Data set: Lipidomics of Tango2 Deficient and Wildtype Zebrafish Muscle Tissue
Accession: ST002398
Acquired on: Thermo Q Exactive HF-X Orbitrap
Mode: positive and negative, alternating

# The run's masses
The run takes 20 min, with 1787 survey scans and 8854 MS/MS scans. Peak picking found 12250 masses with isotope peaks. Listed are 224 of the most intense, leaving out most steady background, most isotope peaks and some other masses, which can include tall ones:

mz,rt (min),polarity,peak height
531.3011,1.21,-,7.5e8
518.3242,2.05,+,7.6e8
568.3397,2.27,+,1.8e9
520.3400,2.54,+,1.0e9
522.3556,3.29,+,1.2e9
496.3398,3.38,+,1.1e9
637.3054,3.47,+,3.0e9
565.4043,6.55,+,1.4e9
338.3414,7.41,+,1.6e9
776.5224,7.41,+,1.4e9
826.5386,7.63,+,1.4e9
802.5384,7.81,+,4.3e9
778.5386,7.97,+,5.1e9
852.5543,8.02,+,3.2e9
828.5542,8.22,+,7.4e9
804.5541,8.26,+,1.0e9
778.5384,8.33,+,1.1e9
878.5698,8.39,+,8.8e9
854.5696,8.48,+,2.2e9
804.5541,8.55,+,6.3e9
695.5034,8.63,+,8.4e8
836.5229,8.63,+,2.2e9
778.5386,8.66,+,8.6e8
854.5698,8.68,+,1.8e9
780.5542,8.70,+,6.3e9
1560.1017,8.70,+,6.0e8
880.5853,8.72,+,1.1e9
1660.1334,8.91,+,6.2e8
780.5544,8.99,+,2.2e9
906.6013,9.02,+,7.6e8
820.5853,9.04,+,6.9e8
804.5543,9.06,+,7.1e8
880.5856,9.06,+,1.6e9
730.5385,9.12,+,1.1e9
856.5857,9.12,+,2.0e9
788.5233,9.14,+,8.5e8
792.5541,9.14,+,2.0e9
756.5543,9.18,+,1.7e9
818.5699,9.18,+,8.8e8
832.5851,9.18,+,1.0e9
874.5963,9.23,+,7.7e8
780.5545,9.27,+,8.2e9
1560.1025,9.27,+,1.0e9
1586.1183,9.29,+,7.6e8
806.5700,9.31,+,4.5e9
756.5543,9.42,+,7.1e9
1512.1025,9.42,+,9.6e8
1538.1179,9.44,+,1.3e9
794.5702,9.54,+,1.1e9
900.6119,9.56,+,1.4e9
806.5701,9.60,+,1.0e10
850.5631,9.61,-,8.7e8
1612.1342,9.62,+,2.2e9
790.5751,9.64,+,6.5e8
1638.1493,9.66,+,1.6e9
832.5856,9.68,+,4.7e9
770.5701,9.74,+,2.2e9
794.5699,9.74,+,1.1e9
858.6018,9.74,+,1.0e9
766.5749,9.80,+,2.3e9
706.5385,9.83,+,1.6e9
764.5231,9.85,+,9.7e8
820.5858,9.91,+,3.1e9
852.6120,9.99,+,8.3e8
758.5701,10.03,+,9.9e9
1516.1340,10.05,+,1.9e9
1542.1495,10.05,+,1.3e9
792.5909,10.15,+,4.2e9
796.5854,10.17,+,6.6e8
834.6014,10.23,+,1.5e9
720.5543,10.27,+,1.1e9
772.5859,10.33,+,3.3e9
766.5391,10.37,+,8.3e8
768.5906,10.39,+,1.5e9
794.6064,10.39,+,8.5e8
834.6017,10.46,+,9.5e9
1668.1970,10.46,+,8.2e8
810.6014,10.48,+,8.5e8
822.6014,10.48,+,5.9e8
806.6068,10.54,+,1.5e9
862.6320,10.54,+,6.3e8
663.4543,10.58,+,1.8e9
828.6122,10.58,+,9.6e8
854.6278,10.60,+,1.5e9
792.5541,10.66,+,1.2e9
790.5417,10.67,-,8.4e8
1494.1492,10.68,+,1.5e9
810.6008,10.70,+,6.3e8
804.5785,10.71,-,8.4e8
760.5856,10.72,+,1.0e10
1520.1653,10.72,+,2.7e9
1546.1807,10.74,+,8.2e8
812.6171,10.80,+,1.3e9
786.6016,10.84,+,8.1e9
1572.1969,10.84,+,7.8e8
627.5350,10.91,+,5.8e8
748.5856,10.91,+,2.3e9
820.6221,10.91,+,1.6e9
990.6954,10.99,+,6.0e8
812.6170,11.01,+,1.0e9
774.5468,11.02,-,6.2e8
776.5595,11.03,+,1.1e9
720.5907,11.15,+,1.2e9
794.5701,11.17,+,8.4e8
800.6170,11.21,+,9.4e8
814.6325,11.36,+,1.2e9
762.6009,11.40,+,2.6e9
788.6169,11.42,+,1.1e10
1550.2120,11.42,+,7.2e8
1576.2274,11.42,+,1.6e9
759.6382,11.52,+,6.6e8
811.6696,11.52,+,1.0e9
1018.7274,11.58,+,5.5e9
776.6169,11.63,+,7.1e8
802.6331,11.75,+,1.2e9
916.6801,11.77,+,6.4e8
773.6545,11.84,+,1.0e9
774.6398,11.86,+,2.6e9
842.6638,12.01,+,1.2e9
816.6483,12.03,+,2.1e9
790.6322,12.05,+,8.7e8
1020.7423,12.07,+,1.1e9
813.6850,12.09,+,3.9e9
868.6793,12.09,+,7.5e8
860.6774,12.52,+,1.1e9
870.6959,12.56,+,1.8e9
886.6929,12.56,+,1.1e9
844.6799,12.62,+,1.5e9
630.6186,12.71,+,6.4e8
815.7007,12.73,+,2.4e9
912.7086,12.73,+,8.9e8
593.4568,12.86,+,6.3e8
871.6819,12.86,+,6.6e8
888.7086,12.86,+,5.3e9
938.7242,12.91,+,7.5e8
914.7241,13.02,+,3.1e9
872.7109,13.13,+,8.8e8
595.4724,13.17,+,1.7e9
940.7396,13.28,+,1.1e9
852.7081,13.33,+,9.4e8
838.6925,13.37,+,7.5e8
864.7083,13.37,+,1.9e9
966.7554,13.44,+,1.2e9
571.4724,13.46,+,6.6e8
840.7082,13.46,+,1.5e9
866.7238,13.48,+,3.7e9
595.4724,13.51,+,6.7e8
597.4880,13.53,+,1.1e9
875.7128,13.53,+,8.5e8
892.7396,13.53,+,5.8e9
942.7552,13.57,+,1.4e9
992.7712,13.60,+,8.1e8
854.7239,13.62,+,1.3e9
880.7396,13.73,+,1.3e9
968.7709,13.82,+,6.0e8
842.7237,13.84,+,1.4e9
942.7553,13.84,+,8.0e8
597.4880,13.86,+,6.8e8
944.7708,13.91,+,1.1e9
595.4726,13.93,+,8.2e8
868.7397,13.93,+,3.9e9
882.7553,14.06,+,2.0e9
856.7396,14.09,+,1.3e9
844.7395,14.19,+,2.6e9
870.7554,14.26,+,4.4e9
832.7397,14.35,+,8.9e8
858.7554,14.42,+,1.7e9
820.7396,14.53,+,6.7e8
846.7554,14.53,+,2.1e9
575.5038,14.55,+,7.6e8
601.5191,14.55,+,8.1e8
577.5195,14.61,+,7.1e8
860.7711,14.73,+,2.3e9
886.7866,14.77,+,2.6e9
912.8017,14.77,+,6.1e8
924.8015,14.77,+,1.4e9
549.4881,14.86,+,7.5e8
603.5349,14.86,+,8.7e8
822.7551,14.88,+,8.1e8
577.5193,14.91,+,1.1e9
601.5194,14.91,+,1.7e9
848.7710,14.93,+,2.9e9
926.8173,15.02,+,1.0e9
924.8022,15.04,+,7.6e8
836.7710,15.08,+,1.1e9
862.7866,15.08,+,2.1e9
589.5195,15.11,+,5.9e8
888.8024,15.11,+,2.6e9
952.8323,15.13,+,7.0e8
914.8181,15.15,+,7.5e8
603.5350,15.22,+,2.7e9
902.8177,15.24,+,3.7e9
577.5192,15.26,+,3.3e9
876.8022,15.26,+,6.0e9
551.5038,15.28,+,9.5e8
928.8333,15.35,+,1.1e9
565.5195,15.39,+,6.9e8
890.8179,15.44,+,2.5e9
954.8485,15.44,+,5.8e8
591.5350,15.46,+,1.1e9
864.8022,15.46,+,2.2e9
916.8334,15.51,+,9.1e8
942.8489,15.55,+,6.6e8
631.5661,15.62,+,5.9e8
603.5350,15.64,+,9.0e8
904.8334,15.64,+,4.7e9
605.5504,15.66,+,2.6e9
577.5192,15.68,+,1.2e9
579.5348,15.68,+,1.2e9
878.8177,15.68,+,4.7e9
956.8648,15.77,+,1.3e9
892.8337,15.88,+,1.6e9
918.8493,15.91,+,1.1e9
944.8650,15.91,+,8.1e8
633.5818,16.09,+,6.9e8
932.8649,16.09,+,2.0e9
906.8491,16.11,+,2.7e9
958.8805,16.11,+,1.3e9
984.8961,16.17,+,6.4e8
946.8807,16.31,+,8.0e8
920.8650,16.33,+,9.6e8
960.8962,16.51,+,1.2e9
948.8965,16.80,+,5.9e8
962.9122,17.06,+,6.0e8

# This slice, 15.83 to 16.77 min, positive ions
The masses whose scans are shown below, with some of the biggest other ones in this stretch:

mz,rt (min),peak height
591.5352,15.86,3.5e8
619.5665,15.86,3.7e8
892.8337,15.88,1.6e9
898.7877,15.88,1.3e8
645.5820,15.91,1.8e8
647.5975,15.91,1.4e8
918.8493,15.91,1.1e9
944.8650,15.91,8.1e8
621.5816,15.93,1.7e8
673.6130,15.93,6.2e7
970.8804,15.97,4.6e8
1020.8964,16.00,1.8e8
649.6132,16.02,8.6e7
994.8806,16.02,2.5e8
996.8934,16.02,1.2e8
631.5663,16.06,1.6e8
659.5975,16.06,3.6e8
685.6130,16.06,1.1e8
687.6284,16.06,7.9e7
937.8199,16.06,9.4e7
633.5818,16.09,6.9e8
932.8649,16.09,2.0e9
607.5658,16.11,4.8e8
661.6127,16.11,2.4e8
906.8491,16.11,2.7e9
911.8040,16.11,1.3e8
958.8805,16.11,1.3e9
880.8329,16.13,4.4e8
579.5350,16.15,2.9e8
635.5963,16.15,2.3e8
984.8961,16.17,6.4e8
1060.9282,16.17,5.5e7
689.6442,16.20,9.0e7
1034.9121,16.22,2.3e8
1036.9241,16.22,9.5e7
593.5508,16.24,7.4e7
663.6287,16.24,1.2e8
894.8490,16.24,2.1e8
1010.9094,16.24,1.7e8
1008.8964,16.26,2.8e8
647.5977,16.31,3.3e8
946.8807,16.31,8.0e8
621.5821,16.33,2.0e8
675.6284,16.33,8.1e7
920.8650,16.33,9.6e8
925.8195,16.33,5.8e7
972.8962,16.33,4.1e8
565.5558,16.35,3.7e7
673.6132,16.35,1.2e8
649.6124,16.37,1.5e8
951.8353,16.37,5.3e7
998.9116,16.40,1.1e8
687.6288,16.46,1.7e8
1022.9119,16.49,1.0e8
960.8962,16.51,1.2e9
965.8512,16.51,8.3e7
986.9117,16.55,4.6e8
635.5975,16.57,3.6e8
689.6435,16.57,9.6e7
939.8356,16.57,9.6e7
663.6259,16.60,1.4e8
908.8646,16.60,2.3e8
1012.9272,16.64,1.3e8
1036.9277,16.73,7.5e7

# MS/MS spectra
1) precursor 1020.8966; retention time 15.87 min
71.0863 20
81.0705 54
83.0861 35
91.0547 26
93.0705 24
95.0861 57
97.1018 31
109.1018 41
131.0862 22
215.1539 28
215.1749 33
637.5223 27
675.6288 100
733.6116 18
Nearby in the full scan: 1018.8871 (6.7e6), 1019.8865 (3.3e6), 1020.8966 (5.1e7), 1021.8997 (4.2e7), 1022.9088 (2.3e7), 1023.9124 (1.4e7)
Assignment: The ion is C66H118NO6+. Confidence 0.97.
Fragment ions: 71.0863 = C5H11+ | 81.0705 = C6H9+ | 83.0861 = C6H11+ | 91.0547 = C7H7+ | 93.0705 = C7H9+ | 95.0861 = C7H11+ | 97.1018 = C7H13+ | 109.1018 = C8H13+ | 131.0862 = C10H11+ | 637.5223 = C42H69O4+

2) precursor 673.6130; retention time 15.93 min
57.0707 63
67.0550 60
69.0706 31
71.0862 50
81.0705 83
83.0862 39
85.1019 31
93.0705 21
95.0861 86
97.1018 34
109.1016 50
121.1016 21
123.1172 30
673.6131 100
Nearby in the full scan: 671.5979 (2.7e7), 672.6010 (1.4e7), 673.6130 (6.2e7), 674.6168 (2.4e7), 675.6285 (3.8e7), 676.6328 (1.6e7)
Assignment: The ion is C44H81O4+. Confidence 0.92.
Fragment ions: 57.0707 = C4H9+ | 67.0550 = C5H7+ | 69.0706 = C5H9+ | 71.0862 = C5H11+ | 81.0705 = C6H9+ | 83.0862 = C6H11+ | 85.1019 = C6H13+ | 93.0705 = C7H9+ | 95.0861 = C7H11+ | 97.1018 = C7H13+ | 109.1016 = C8H13+ | 121.1016 = C9H13+ | 123.1172 = C9H15+ | 673.6131 = C44H81O4+ (precursor)

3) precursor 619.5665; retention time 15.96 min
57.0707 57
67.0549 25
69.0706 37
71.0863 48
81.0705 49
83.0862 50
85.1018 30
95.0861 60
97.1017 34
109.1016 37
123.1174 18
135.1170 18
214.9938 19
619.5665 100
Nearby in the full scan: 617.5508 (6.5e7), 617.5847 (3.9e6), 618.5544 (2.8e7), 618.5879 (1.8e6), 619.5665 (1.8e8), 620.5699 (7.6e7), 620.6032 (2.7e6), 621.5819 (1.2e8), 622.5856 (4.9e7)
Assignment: The ion is C40H75O4+. Confidence 0.96.
Fragment ions: 57.0707 = C4H9+ | 67.0549 = C5H7+ | 69.0706 = C5H9+ | 71.0863 = C5H11+ | 81.0705 = C6H9+ | 83.0862 = C6H11+ | 85.1018 = C6H13+ | 95.0861 = C7H11+ | 97.1017 = C7H13+ | 109.1016 = C8H13+ | 123.1174 = C9H15+ | 135.1170 = C10H15+ | 619.5665 = C40H75O4+ (precursor)

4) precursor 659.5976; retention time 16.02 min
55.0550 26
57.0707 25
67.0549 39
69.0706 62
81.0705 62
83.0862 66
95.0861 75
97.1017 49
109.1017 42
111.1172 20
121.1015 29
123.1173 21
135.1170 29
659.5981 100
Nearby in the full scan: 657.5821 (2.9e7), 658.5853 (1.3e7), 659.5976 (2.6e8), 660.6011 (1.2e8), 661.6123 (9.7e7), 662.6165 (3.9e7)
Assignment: The ion is C43H79O4+. Confidence 0.99.
Fragment ions: 55.0550 = C4H7+ | 57.0707 = C4H9+ | 67.0549 = C5H7+ | 69.0706 = C5H9+ | 81.0705 = C6H9+ | 83.0862 = C6H11+ | 95.0861 = C7H11+ | 97.1017 = C7H13+ | 109.1017 = C8H13+ | 111.1172 = C8H15+ | 121.1015 = C9H13+ | 123.1173 = C9H15+ | 135.1170 = C10H15+ | 659.5981 = C43H79O4+ (precursor)

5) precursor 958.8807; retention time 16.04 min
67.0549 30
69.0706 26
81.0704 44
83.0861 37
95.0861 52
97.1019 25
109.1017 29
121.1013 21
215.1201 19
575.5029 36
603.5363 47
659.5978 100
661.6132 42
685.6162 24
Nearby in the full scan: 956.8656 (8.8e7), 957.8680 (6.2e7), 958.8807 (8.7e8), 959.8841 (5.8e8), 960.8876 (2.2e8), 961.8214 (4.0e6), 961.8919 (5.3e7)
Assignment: Level 3: TG 58:3 | C61H112O6 | [M+NH4]+. Only the total of carbons and double bonds is known.
Fragment ions: 67.0549 = C5H7+ | 69.0706 = C5H9+ | 81.0704 = C6H9+ | 83.0861 = C6H11+ | 95.0861 = C7H11+ | 97.1019 = C7H13+ | 109.1017 = C8H13+ | 121.1013 = C9H13+ | 603.5363 = C39H71O4+ | 659.5978 = C43H79O4+ | 685.6162 = C45H81O4+

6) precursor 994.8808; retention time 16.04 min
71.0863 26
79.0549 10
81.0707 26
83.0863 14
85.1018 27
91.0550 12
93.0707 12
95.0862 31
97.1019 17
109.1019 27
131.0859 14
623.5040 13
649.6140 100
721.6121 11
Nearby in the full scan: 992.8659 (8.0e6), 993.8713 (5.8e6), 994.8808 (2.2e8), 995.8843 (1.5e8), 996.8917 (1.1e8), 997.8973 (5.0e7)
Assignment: Lipid: TG 61:6 (C64H112O6, [M+NH4]+). Sum composition; the individual chains are not resolved.
Fragment ions: 71.0863 = C5H11+ | 79.0549 = C6H7+ | 81.0707 = C6H9+ | 83.0863 = C6H11+ | 85.1018 = C6H13+ | 91.0550 = C7H7+ | 93.0707 = C7H9+ | 95.0862 = C7H11+ | 97.1019 = C7H13+ | 109.1019 = C8H13+ | 131.0859 = C10H11+ | 623.5040 = C41H67O4+ | 649.6140 = C42H81O4+

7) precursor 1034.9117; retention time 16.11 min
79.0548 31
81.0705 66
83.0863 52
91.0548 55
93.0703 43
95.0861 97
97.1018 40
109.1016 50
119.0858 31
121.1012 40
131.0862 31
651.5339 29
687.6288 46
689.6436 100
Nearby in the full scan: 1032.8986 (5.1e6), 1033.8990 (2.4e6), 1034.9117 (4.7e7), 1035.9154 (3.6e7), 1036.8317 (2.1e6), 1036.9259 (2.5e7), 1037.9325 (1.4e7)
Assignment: The ion is C67H120NO6+. Confidence 0.98.
Fragment ions: 79.0548 = C6H7+ | 81.0705 = C6H9+ | 83.0863 = C6H11+ | 91.0548 = C7H7+ | 93.0703 = C7H9+ | 95.0861 = C7H11+ | 97.1018 = C7H13+ | 109.1016 = C8H13+ | 119.0858 = C9H11+ | 121.1012 = C9H13+ | 131.0862 = C10H11+

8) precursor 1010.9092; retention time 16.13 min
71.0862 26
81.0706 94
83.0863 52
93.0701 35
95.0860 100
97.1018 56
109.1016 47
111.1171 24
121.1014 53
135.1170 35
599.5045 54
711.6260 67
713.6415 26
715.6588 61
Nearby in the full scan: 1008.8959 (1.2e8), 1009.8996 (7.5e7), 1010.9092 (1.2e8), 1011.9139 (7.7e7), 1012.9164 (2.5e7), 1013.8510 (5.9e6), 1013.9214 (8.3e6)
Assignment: C65H120NO6+; most likely C65H116O6 as [M+NH4]+. No structure assigned. Confidence 0.95. Class: Glycerolipids.
Fragment ions: 71.0862 = C5H11+ | 81.0706 = C6H9+ | 83.0863 = C6H11+ | 93.0701 = C7H9+ | 95.0860 = C7H11+ | 97.1018 = C7H13+ | 109.1016 = C8H13+ | 111.1171 = C8H15+ | 121.1014 = C9H13+ | 135.1170 = C10H15+ | 599.5045 = C39H67O4+

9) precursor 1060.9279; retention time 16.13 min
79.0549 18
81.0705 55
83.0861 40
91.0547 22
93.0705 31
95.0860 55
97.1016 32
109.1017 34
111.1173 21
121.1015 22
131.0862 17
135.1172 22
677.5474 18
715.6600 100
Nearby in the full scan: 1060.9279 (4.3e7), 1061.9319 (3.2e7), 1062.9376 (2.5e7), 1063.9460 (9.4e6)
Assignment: The ion is C69H122NO6+. Confidence 0.97.
Fragment ions: 79.0549 = C6H7+ | 81.0705 = C6H9+ | 83.0861 = C6H11+ | 91.0547 = C7H7+ | 93.0705 = C7H9+ | 95.0860 = C7H11+ | 97.1016 = C7H13+ | 109.1017 = C8H13+ | 111.1173 = C8H15+ | 121.1015 = C9H13+ | 131.0862 = C10H11+ | 135.1172 = C10H15+

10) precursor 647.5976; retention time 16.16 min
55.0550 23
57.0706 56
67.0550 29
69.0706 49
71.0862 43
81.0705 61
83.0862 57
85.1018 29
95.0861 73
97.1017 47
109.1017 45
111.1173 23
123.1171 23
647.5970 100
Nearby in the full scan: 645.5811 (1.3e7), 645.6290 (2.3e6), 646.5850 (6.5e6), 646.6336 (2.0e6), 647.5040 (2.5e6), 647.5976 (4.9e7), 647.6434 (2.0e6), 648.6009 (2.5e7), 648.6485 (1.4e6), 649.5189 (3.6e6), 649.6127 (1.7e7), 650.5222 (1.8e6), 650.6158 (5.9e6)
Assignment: Best ion formula, uncertain: C42H79O4+. Confidence 0.72.
Fragment ions: 55.0550 = C4H7+ | 57.0706 = C4H9+ | 67.0550 = C5H7+ | 69.0706 = C5H9+ | 71.0862 = C5H11+ | 81.0705 = C6H9+ | 83.0862 = C6H11+ | 85.1018 = C6H13+ | 95.0861 = C7H11+ | 97.1017 = C7H13+ | 109.1017 = C8H13+ | 111.1173 = C8H15+ | 123.1171 = C9H15+ | 647.5970 = C42H79O4+ (precursor)

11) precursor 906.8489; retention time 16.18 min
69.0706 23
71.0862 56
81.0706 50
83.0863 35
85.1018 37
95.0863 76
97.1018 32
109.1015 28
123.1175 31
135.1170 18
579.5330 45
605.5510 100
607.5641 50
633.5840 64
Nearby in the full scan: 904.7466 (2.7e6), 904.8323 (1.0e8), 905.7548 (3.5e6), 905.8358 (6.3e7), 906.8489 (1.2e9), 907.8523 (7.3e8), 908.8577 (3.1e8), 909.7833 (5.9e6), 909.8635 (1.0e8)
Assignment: C57H112NO6+; most likely C57H108O6 as [M+NH4]+. No structure assigned. Confidence 0.95. Class: Glycerolipids.
Fragment ions: 69.0706 = C5H9+ | 71.0862 = C5H11+ | 81.0706 = C6H9+ | 83.0863 = C6H11+ | 85.1018 = C6H13+ | 95.0863 = C7H11+ | 97.1018 = C7H13+ | 109.1015 = C8H13+ | 123.1175 = C9H15+ | 135.1170 = C10H15+ | 605.5510 = C39H73O4+ | 633.5840 = C41H77O4+

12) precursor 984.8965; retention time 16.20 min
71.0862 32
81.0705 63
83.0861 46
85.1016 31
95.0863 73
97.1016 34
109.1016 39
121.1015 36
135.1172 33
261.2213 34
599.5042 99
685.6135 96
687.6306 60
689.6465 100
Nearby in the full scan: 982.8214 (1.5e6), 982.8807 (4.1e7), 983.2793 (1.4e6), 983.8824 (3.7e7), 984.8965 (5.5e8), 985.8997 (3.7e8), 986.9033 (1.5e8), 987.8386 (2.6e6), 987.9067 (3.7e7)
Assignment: Lipid: TG 60:4 (C63H114O6, [M+NH4]+).
Fragment ions: 71.0862 = C5H11+ | 81.0705 = C6H9+ | 83.0861 = C6H11+ | 85.1016 = C6H13+ | 95.0863 = C7H11+ | 97.1016 = C7H13+ | 109.1016 = C8H13+ | 121.1015 = C9H13+ | 135.1172 = C10H15+ | 599.5042 = C39H67O4+ | 685.6135 = C45H81O4+ | 687.6306 = C45H83O4+ | 689.6465 = C45H85O4+

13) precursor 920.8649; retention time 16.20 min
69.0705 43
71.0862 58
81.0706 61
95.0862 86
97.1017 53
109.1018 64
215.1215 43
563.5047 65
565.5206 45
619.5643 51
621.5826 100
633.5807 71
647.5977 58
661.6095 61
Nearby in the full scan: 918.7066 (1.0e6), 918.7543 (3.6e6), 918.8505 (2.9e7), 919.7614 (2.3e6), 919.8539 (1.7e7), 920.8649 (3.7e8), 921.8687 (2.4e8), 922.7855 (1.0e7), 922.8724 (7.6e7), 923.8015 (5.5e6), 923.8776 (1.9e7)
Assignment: Lipid: TG 55:1 (C58H110O6, [M+NH4]+). Only the total of carbons and double bonds is known.
Fragment ions: 69.0705 = C5H9+ | 71.0862 = C5H11+ | 81.0706 = C6H9+ | 95.0862 = C7H11+ | 97.1017 = C7H13+ | 109.1018 = C8H13+ | 563.5047 = C36H67O4+ | 565.5206 = C36H69O4+ | 621.5826 = C40H77O4+

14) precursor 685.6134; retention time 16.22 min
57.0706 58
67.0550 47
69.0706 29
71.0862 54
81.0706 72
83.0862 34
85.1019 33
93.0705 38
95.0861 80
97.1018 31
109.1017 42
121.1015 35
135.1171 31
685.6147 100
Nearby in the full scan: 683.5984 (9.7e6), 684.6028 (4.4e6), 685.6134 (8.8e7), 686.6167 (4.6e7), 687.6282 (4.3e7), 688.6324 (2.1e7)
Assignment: C45H81O4+; most likely C45H82O5 as [M+H-H2O]+. No structure assigned. Confidence 0.86. Class: Glycerolipids.
Fragment ions: 57.0706 = C4H9+ | 67.0550 = C5H7+ | 69.0706 = C5H9+ | 71.0862 = C5H11+ | 81.0706 = C6H9+ | 83.0862 = C6H11+ | 85.1019 = C6H13+ | 93.0705 = C7H9+ | 95.0861 = C7H11+ | 97.1018 = C7H13+ | 109.1017 = C8H13+ | 121.1015 = C9H13+ | 135.1171 = C10H15+ | 685.6147 = C45H81O4+ (precursor)

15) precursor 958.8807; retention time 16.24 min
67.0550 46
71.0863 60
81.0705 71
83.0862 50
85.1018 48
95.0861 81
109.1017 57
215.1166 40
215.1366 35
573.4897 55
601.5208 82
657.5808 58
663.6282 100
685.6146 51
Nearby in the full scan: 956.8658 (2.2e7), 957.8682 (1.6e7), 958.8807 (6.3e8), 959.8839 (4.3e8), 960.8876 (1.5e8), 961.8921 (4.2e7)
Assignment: The ion is C61H116NO6+. Confidence 0.99.
Fragment ions: 67.0550 = C5H7+ | 71.0863 = C5H11+ | 81.0705 = C6H9+ | 83.0862 = C6H11+ | 85.1018 = C6H13+ | 95.0861 = C7H11+ | 109.1017 = C8H13+ | 573.4897 = C37H65O4+ | 601.5208 = C39H69O4+ | 685.6146 = C45H81O4+

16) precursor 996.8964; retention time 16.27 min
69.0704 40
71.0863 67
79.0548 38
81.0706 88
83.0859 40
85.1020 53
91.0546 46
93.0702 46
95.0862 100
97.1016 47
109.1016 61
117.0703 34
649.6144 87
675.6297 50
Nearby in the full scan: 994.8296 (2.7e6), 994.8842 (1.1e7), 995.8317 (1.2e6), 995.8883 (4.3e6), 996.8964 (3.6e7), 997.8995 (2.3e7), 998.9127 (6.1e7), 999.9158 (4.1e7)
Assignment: The ion is C64H118NO6+. Confidence 0.99.
Fragment ions: 69.0704 = C5H9+ | 71.0863 = C5H11+ | 79.0548 = C6H7+ | 81.0706 = C6H9+ | 83.0859 = C6H11+ | 85.1020 = C6H13+ | 91.0546 = C7H7+ | 93.0702 = C7H9+ | 95.0862 = C7H11+ | 97.1016 = C7H13+ | 109.1016 = C8H13+ | 117.0703 = C9H9+ | 649.6144 = C42H81O4+ | 675.6297 = C44H83O4+

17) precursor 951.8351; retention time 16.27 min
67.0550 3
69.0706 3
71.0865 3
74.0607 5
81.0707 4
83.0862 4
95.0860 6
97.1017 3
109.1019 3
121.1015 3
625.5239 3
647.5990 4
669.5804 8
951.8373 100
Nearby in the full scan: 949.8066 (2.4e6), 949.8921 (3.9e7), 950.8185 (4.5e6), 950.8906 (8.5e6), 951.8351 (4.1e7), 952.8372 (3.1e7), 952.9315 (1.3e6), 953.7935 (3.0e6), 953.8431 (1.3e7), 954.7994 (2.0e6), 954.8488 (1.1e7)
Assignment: Best ion formula, uncertain: C60H112NaO6+.
Fragment ions: 67.0550 = C5H7+ | 69.0706 = C5H9+ | 71.0865 = C5H11+ | 81.0707 = C6H9+ | 83.0862 = C6H11+ | 95.0860 = C7H11+ | 97.1017 = C7H13+ | 109.1019 = C8H13+ | 121.1015 = C9H13+ | 669.5804 = C42H78NaO4+ | 951.8373 = C60H112NaO6+ (precursor)

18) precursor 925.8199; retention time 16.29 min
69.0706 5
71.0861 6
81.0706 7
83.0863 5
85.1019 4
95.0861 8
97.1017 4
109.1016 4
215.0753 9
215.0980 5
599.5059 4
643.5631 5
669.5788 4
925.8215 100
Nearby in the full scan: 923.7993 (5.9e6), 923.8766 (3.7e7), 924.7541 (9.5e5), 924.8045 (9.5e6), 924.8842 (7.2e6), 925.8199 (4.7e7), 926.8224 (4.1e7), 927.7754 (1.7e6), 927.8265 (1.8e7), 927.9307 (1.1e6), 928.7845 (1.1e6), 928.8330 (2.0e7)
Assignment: Elutes with scan 13, and the two masses fit one molecule, C58H110O6, as [M+NH4]+ there and [M+Na]+ here. That would make the ion C58H110NaO6+.
Fragment ions: 69.0706 = C5H9+ | 71.0861 = C5H11+ | 81.0706 = C6H9+ | 83.0863 = C6H11+ | 85.1019 = C6H13+ | 95.0861 = C7H11+ | 97.1017 = C7H13+ | 109.1016 = C8H13+ | 599.5059 = C37H68NaO4+ | 925.8215 = C58H110NaO6+ (precursor)

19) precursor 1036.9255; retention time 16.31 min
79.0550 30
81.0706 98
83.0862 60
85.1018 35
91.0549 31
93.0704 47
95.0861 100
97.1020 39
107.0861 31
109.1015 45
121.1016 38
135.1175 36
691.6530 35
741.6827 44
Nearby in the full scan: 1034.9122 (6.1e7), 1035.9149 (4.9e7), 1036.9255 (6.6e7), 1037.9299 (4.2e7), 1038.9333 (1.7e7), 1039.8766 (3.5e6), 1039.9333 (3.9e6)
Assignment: The ion is C67H122NO6+. Confidence 0.99.
Fragment ions: 79.0550 = C6H7+ | 81.0706 = C6H9+ | 83.0862 = C6H11+ | 85.1018 = C6H13+ | 91.0549 = C7H7+ | 93.0704 = C7H9+ | 95.0861 = C7H11+ | 97.1020 = C7H13+ | 107.0861 = C8H11+ | 109.1015 = C8H13+ | 121.1016 = C9H13+ | 135.1175 = C10H15+

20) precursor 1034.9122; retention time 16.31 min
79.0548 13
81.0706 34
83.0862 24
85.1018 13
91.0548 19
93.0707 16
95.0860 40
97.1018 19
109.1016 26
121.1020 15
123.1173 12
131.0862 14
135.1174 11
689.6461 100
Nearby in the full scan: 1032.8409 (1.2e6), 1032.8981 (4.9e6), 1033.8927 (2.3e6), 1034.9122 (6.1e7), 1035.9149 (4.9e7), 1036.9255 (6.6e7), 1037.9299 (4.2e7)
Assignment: Best ion formula, uncertain: C67H120NO6+.
Fragment ions: 79.0548 = C6H7+ | 81.0706 = C6H9+ | 83.0862 = C6H11+ | 85.1018 = C6H13+ | 91.0548 = C7H7+ | 93.0707 = C7H9+ | 95.0860 = C7H11+ | 97.1018 = C7H13+ | 109.1016 = C8H13+ | 121.1020 = C9H13+ | 123.1173 = C9H15+ | 131.0862 = C10H11+ | 135.1174 = C10H15+ | 689.6461 = C45H85O4+

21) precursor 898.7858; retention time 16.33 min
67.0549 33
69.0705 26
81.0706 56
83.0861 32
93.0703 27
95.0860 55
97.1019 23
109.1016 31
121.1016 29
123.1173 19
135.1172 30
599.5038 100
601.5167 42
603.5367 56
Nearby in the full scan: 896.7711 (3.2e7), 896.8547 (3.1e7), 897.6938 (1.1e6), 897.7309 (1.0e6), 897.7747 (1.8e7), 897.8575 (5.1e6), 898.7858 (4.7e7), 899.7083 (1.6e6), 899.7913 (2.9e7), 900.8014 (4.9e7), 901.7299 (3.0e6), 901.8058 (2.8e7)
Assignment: Best ion formula, uncertain: C57H104NO6+.
Fragment ions: 67.0549 = C5H7+ | 69.0705 = C5H9+ | 81.0706 = C6H9+ | 83.0861 = C6H11+ | 93.0703 = C7H9+ | 95.0860 = C7H11+ | 97.1019 = C7H13+ | 109.1016 = C8H13+ | 121.1016 = C9H13+ | 123.1173 = C9H15+ | 135.1172 = C10H15+ | 599.5038 = C39H67O4+ | 603.5367 = C39H71O4+

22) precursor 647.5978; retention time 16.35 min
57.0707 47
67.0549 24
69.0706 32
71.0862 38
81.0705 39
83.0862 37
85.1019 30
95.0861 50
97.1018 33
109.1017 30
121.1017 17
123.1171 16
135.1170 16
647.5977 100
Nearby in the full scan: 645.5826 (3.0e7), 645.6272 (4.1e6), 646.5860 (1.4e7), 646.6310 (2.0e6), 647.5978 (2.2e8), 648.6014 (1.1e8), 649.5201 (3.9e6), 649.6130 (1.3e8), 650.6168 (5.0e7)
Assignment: Best ion formula, uncertain: C42H79O4+. Confidence 0.72.
Fragment ions: 57.0707 = C4H9+ | 67.0549 = C5H7+ | 69.0706 = C5H9+ | 71.0862 = C5H11+ | 81.0705 = C6H9+ | 83.0862 = C6H11+ | 85.1019 = C6H13+ | 95.0861 = C7H11+ | 97.1018 = C7H13+ | 109.1017 = C8H13+ | 121.1017 = C9H13+ | 123.1171 = C9H15+ | 135.1170 = C10H15+ | 647.5977 = C42H79O4+ (precursor)

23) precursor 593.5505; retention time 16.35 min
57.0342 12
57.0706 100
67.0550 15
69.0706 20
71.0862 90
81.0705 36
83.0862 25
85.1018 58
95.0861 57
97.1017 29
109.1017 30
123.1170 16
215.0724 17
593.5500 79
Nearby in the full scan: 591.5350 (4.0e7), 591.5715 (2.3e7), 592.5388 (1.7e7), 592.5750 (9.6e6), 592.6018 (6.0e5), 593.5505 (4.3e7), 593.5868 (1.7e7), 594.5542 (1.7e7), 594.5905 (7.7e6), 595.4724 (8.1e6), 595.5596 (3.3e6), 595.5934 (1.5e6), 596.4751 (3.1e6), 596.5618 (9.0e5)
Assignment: Best ion formula, uncertain: C38H73O4+. Confidence 0.82.
Fragment ions: 57.0342 = C3H5O+ | 57.0706 = C4H9+ | 67.0550 = C5H7+ | 69.0706 = C5H9+ | 71.0862 = C5H11+ | 81.0705 = C6H9+ | 83.0862 = C6H11+ | 85.1018 = C6H13+ | 95.0861 = C7H11+ | 97.1017 = C7H13+ | 109.1017 = C8H13+ | 123.1170 = C9H15+ | 593.5500 = C38H73O4+ (precursor)

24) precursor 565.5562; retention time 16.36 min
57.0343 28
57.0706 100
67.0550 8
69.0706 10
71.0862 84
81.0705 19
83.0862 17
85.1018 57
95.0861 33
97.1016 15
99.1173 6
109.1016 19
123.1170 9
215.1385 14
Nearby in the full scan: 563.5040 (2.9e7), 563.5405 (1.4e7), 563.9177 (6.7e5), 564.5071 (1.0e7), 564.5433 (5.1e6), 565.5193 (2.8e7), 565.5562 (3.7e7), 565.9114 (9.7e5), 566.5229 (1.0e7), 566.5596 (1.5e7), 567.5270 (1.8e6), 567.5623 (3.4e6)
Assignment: Formula only (level 4): C37H72O3, [M+H]+.
Fragment ions: 57.0343 = C3H5O+ | 57.0706 = C4H9+ | 67.0550 = C5H7+ | 69.0706 = C5H9+ | 71.0862 = C5H11+ | 81.0705 = C6H9+ | 83.0862 = C6H11+ | 85.1018 = C6H13+ | 95.0861 = C7H11+ | 97.1016 = C7H13+ | 99.1173 = C7H15+ | 109.1016 = C8H13+ | 123.1170 = C9H15+

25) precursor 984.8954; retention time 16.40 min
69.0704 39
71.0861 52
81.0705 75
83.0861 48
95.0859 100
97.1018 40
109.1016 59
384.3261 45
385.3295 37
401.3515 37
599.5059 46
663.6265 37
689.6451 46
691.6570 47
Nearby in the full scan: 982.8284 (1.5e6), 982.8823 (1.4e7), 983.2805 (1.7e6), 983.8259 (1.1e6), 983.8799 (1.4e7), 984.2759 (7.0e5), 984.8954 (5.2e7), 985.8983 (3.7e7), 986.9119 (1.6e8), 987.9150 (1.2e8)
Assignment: Best ion formula, uncertain: C63H118NO6+. Confidence 0.77.
Fragment ions: 69.0704 = C5H9+ | 71.0861 = C5H11+ | 81.0705 = C6H9+ | 83.0861 = C6H11+ | 95.0859 = C7H11+ | 97.1018 = C7H13+ | 109.1016 = C8H13+ | 599.5059 = C39H67O4+ | 689.6451 = C45H85O4+

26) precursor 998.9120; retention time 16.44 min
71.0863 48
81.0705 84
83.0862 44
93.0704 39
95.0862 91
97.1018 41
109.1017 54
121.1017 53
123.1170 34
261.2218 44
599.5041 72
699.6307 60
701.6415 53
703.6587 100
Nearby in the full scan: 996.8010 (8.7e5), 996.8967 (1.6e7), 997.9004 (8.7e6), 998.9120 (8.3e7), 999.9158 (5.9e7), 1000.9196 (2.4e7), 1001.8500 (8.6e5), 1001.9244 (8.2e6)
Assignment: Level 3: TG 61:4 | C64H116O6 | [M+NH4]+. Sum composition; the individual chains are not resolved.
Fragment ions: 71.0863 = C5H11+ | 81.0705 = C6H9+ | 83.0862 = C6H11+ | 93.0704 = C7H9+ | 95.0862 = C7H11+ | 97.1018 = C7H13+ | 109.1017 = C8H13+ | 121.1017 = C9H13+ | 123.1170 = C9H15+ | 261.2218 = C18H29O+ | 599.5041 = C39H67O4+ | 699.6307 = C46H83O4+

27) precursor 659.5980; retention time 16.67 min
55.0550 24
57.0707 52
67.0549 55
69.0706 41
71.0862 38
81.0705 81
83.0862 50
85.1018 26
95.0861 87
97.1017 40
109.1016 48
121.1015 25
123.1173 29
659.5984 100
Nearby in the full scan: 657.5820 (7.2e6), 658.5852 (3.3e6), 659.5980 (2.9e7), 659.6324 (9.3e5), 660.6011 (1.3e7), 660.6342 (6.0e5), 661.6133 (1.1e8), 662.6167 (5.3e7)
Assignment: This mass peaks at the same time as that of scan 5, whose fragments include this mass, so it may be a piece formed before the scan. Without that clue: The ion is C43H79O4+. Confidence 0.95. Class: Glycerolipids.
Fragment ions: 55.0550 = C4H7+ | 57.0707 = C4H9+ | 67.0549 = C5H7+ | 69.0706 = C5H9+ | 71.0862 = C5H11+ | 81.0705 = C6H9+ | 83.0862 = C6H11+ | 85.1018 = C6H13+ | 95.0861 = C7H11+ | 97.1017 = C7H13+ | 109.1016 = C8H13+ | 121.1015 = C9H13+ | 123.1173 = C9H15+ | 659.5984 = C43H79O4+ (precursor)

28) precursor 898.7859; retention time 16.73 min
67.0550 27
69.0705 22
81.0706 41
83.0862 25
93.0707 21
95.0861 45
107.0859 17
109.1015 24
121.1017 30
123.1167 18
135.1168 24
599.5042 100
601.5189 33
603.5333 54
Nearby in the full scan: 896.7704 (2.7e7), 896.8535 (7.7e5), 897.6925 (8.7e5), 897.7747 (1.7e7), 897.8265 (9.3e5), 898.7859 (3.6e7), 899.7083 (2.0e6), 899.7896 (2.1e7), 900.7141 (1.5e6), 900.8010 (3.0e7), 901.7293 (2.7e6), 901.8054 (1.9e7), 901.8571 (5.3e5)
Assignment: Level 3: TG 54:5 | C57H100O6 | [M+NH4]+. Sum composition; the individual chains are not resolved.
Fragment ions: 67.0550 = C5H7+ | 69.0705 = C5H9+ | 81.0706 = C6H9+ | 83.0862 = C6H11+ | 93.0707 = C7H9+ | 95.0861 = C7H11+ | 107.0859 = C8H11+ | 109.1015 = C8H13+ | 121.1017 = C9H13+ | 123.1167 = C9H15+ | 135.1168 = C10H15+ | 599.5042 = C39H67O4+

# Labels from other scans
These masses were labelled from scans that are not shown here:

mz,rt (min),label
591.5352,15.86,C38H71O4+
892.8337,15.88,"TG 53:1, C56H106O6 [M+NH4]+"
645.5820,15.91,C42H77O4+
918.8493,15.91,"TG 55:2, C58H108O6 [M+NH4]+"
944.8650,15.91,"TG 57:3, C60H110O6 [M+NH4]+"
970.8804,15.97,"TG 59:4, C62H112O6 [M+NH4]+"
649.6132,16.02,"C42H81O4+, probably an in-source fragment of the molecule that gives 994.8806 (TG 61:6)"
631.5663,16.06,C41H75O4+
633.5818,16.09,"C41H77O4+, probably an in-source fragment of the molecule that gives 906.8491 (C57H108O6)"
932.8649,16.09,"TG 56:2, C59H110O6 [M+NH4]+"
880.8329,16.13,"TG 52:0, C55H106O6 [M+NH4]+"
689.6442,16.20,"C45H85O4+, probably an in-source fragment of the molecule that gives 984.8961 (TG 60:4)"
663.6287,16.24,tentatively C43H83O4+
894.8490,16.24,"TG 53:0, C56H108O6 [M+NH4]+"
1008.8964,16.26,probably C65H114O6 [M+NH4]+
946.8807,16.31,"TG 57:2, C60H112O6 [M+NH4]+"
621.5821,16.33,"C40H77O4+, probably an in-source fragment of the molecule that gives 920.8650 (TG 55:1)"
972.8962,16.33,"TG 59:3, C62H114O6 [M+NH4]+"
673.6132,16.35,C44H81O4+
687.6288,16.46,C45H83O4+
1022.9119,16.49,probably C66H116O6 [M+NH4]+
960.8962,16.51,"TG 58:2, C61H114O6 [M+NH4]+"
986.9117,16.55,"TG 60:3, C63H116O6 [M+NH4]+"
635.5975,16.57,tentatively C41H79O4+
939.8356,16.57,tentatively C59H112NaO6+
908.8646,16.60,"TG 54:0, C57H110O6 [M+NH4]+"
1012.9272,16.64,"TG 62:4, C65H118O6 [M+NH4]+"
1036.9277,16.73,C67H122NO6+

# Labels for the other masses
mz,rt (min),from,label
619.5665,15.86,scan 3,C40H75O4+
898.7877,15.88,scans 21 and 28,"TG 54:5, C57H100O6 [M+NH4]+"
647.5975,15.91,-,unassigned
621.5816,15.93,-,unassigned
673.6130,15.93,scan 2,C44H81O4+
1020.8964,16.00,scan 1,C66H118NO6+
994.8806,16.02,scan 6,"TG 61:6, C64H112O6 [M+NH4]+"
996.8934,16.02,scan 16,C64H118NO6+
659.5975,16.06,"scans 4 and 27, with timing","C43H79O4+, probably an in-source fragment of the molecule that gives 958.8805 (TG 58:3)"
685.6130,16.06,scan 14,probably C45H82O5 [M+H-H2O]+
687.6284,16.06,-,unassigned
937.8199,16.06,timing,probably [M+Na]+ of the molecule that gives 932.8649 (TG 56:2)
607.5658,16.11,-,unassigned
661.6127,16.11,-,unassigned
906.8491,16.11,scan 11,probably C57H108O6 [M+NH4]+
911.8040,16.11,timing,probably [M+Na]+ of the molecule that gives 906.8491 (C57H108O6)
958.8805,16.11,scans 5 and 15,"TG 58:3, C61H112O6 [M+NH4]+"
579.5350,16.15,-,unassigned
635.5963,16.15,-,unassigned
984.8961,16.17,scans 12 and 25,"TG 60:4, C63H114O6 [M+NH4]+"
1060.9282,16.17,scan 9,C69H122NO6+
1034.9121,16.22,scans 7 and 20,C67H120NO6+
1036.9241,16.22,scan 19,C67H122NO6+
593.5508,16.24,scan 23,tentatively C38H73O4+
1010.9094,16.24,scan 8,probably C65H116O6 [M+NH4]+
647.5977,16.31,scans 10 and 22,tentatively C42H79O4+
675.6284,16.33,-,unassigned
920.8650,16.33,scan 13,"TG 55:1, C58H110O6 [M+NH4]+"
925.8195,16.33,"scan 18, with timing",probably [M+Na]+ of the molecule that gives 920.8650 (TG 55:1)
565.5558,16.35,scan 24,probably C37H72O3 [M+H]+
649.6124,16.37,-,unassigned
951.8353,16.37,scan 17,tentatively C60H112NaO6+
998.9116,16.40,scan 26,"TG 61:4, C64H116O6 [M+NH4]+"
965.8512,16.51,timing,probably [M+Na]+ of the molecule that gives 960.8962 (TG 58:2)
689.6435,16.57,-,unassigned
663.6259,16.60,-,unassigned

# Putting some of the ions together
- At 16.02 min, 2 masses probably come from one molecule, TG 61:6 (C64H112O6): 994.8806 [M+NH4]+ and 649.6132 fragment.
- At 16.09 min, 2 masses probably come from one molecule, TG 56:2 (C59H110O6): 932.8649 [M+NH4]+ and 937.8199 [M+Na]+.
- At 16.11 min, 2 masses probably come from one molecule, TG 58:3 (C61H112O6): 958.8805 [M+NH4]+ and 659.5975 fragment.
- At 16.11 min, 3 masses probably come from one molecule, C57H108O6: 906.8491 [M+NH4]+, 911.8040 [M+Na]+ and 633.5818 fragment.
- At 16.17 min, 2 masses probably come from one molecule, TG 60:4 (C63H114O6): 984.8961 [M+NH4]+ and 689.6442 fragment.
- At 16.33 min, 3 masses probably come from one molecule, TG 55:1 (C58H110O6): 920.8650 [M+NH4]+, 925.8195 [M+Na]+ and 621.5821 fragment.
- At 16.51 min, 2 masses probably come from one molecule, TG 58:2 (C61H114O6): 960.8962 [M+NH4]+ and 965.8512 [M+Na]+.